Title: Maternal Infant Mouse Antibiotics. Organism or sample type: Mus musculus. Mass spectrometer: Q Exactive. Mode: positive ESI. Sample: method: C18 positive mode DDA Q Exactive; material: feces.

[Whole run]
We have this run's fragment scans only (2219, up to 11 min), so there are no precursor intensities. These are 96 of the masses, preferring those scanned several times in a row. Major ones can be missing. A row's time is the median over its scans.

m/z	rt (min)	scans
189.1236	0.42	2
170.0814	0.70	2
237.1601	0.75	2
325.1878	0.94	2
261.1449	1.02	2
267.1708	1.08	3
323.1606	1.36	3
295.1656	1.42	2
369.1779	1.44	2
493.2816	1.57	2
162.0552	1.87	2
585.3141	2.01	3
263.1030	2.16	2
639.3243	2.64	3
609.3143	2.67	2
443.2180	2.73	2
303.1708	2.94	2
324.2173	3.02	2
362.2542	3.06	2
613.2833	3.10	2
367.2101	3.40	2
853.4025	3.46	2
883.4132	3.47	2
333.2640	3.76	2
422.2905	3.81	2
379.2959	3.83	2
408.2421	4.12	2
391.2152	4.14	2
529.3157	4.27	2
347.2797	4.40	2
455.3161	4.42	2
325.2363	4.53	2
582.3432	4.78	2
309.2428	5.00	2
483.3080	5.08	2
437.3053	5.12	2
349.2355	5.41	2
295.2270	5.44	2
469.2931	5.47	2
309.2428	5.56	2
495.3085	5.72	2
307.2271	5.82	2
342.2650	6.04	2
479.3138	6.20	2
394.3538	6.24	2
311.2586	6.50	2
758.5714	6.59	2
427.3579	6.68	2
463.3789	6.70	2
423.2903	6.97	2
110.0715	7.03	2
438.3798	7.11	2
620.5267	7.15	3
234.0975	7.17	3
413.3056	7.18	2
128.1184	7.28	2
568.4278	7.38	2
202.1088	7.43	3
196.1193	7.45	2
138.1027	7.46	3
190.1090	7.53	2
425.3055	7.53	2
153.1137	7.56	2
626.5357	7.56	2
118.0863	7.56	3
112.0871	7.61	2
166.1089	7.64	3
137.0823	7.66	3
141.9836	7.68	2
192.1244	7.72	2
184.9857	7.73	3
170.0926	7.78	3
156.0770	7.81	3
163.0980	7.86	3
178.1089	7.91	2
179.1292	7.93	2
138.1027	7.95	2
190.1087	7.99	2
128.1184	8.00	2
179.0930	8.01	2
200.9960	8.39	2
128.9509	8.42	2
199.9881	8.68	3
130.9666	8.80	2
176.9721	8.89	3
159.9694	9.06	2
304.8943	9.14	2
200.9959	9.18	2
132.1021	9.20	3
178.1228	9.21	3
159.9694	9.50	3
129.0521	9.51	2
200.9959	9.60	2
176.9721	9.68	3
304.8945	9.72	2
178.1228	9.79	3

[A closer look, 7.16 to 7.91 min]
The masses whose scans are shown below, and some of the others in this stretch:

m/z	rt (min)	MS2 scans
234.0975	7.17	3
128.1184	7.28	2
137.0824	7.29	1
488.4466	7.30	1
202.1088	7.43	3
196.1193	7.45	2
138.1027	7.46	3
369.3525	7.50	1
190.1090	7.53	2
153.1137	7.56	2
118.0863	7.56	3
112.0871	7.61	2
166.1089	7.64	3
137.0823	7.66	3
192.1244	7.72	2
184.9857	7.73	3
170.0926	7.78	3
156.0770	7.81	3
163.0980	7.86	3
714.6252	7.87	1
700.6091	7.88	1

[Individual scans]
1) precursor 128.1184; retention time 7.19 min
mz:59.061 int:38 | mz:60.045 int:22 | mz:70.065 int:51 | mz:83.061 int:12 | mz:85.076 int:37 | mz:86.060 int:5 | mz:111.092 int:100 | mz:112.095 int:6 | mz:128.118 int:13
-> Composition C6H14N3+; not identified further.
Peak formulas, by exact mass: 59.061 C2H7N2+; 70.065 C4H8N+; 83.061 C4H7N2+; 85.076 C4H9N2+; 111.092 C6H11N2+; 128.118 precursor
Candidates for C6H13N3 [M+H]+, with the chance of each: 2-(2-methyl-4,5-dihydroimidazol-1-yl)ethanamine, CC1=NCCN1CCN, p=10%; other, p=90%

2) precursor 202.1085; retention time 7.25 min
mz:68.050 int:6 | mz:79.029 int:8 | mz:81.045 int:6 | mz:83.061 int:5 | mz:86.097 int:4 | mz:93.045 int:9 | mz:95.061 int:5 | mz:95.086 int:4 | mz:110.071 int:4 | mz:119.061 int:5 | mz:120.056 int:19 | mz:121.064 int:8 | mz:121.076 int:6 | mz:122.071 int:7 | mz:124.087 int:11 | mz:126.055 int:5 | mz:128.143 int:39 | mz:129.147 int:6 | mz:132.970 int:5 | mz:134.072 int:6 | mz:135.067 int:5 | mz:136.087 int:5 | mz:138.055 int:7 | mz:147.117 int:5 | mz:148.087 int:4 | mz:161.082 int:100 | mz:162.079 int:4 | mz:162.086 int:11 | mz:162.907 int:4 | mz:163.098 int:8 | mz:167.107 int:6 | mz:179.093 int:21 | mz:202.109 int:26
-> Composition C10H12N5+; not identified further.
Peak formulas, by exact mass: 68.050 C4H6N+; 79.029 C4H3N2+; 81.045 C4H5N2+; 83.061 C4H7N2+; 93.045 C5H5N2+; 95.061 C5H7N2+; 110.071 C5H8N3+; 119.061 C7H7N2+; 120.056 C6H6N3+; 121.076 C7H9N2+; 122.071 C6H8N3+; 124.087 C6H10N3+; 134.072 C7H8N3+; 135.067 C6H7N4+; 136.087 C7H10N3+; 148.087 C8H10N3+; 161.082 C8H9N4+; 162.079 C7H8N5+; 163.098 C8H11N4+; 202.109 precursor

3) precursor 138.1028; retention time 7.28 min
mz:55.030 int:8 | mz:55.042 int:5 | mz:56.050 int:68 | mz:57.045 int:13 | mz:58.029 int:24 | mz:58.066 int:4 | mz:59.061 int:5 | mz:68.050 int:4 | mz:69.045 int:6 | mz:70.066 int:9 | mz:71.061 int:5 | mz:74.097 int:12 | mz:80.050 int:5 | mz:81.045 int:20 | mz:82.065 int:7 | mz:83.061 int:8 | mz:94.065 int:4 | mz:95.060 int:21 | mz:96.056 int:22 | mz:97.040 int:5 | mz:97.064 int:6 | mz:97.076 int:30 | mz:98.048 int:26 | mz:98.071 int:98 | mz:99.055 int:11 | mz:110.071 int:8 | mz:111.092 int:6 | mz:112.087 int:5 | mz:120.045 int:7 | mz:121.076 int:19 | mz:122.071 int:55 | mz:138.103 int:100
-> Composition C7H12N3+; not identified further.
Peak formulas, by exact mass: 55.030 C2H3N2+; 56.050 C3H6N+; 57.045 C2H5N2+; 58.066 C3H8N+; 59.061 C2H7N2+; 68.050 C4H6N+; 69.045 C3H5N2+; 70.066 C4H8N+; 71.061 C3H7N2+; 80.050 C5H6N+; 81.045 C4H5N2+; 82.065 C5H8N+; 83.061 C4H7N2+; 94.065 C6H8N+; 95.060 C5H7N2+; 96.056 C4H6N3+; 97.076 C5H9N2+; 98.071 C4H8N3+; 110.071 C5H8N3+; 111.092 C6H11N2+; 112.087 C5H10N3+; 121.076 C7H9N2+; 122.071 C6H8N3+; 138.103 precursor

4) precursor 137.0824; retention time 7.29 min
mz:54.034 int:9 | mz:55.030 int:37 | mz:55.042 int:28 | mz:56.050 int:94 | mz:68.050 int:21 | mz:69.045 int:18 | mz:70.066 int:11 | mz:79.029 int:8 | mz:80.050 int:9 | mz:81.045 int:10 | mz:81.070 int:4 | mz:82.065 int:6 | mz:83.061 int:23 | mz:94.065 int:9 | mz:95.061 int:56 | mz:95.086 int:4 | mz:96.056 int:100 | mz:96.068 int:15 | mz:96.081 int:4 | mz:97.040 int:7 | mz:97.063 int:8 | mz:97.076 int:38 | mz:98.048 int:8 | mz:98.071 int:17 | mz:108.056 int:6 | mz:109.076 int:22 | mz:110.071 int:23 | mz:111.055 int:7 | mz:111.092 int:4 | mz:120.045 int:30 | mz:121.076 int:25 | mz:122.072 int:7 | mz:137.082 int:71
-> Composition C6H9N4+; not identified further.
Peak formulas, by exact mass: 54.034 C3H4N+; 55.030 C2H3N2+; 56.050 C3H6N+; 68.050 C4H6N+; 69.045 C3H5N2+; 70.066 C4H8N+; 79.029 C4H3N2+; 80.050 C5H6N+; 81.045 C4H5N2+; 82.065 C5H8N+; 83.061 C4H7N2+; 95.061 C5H7N2+; 96.056 C4H6N3+; 97.076 C5H9N2+; 98.071 C4H8N3+; 108.056 C5H6N3+; 110.071 C5H8N3+; 137.082 precursor

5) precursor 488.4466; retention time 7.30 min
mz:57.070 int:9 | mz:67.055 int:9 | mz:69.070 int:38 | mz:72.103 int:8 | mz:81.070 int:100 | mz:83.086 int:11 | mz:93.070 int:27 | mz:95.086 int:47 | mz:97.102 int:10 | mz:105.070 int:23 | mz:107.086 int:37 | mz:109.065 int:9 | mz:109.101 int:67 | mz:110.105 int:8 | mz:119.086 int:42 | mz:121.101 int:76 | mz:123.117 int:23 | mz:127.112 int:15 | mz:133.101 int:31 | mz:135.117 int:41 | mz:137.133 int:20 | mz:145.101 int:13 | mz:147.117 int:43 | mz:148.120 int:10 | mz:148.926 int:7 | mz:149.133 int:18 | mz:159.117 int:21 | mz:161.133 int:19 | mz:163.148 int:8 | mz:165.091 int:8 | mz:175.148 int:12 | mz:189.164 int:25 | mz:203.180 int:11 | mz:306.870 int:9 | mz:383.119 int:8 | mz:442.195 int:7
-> C32H58NO2+; most likely C32H54O2 as [M+NH4]+. No structure assigned.
Peak formulas, by exact mass: 57.070 C4H9+; 67.055 C5H7+; 69.070 C5H9+; 81.070 C6H9+; 83.086 C6H11+; 93.070 C7H9+; 95.086 C7H11+; 97.102 C7H13+; 105.070 C8H9+; 107.086 C8H11+; 109.065 C7H9O+; 109.101 C8H13+; 119.086 C9H11+; 123.117 C9H15+; 127.112 C8H15O+; 133.101 C10H13+; 135.117 C10H15+; 137.133 C10H17+; 145.101 C11H13+; 147.117 C11H15+; 149.133 C11H17+; 159.117 C12H15+; 161.133 C12H17+; 163.148 C12H19+; 165.091 C10H13O2+; 175.148 C13H19+; 189.164 C14H21+; 203.180 C15H23+

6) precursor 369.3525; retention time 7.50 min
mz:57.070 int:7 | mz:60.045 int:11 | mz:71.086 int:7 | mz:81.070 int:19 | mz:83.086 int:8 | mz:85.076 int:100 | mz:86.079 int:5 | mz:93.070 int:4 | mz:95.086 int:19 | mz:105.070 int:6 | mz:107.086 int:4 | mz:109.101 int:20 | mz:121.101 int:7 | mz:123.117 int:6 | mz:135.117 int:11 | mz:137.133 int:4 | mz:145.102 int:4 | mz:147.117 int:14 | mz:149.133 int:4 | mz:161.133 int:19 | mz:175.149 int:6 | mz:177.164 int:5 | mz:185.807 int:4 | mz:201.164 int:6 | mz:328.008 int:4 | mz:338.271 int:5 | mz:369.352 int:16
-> Ion formula probably C27H45+.

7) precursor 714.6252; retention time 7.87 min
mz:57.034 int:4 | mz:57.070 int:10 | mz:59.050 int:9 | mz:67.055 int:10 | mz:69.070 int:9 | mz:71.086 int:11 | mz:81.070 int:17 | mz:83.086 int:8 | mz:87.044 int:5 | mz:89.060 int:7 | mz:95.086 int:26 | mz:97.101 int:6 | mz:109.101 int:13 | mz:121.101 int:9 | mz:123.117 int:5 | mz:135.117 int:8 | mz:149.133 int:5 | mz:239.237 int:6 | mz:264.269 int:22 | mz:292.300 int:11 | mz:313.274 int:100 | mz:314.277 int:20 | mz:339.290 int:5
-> Ion formula probably C42H84NO7+.
Peak formulas, by exact mass: 57.034 C3H5O+; 57.070 C4H9+; 59.050 C3H7O+; 67.055 C5H7+; 69.070 C5H9+; 71.086 C5H11+; 81.070 C6H9+; 83.086 C6H11+; 87.044 C4H7O2+; 95.086 C7H11+; 97.101 C7H13+; 109.101 C8H13+; 123.117 C9H15+; 135.117 C10H15+; 149.133 C11H17+; 239.237 C16H31O+; 264.269 C18H34N+; 292.300 C20H38N+; 313.274 C19H37O3+; 339.290 C21H39O3+

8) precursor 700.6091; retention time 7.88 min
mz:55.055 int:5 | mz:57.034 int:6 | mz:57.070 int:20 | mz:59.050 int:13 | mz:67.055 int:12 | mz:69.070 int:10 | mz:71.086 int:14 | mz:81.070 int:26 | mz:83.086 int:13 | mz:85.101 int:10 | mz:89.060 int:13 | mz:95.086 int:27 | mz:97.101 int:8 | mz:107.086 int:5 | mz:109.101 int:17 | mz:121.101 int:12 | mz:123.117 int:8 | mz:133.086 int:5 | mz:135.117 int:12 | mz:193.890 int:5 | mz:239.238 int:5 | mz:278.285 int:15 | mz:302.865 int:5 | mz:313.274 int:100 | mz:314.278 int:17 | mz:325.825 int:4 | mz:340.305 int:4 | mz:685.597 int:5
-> Ion formula probably C41H82NO7+.
Peak formulas, by exact mass: 55.055 C4H7+; 57.034 C3H5O+; 57.070 C4H9+; 59.050 C3H7O+; 67.055 C5H7+; 69.070 C5H9+; 71.086 C5H11+; 81.070 C6H9+; 83.086 C6H11+; 85.101 C6H13+; 95.086 C7H11+; 97.101 C7H13+; 107.086 C8H11+; 109.101 C8H13+; 123.117 C9H15+; 135.117 C10H15+; 239.238 C16H31O+; 278.285 C19H36N+; 313.274 C19H37O3+

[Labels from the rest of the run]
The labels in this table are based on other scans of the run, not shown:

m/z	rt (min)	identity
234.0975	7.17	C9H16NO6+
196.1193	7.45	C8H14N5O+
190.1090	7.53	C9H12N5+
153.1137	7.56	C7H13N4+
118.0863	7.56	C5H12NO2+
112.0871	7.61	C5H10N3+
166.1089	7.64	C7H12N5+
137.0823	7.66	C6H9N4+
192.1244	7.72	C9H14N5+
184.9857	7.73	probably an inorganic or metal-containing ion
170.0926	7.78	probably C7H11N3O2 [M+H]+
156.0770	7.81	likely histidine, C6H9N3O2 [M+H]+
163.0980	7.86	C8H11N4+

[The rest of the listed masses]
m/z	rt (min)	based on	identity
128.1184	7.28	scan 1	C6H14N3+
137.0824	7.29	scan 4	C6H9N4+
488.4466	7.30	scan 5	probably C32H54O2 [M+NH4]+
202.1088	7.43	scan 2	C10H12N5+
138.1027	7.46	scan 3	C7H12N3+
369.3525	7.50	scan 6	tentatively C27H45+
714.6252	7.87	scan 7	tentatively C42H84NO7+
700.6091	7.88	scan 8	tentatively C41H82NO7+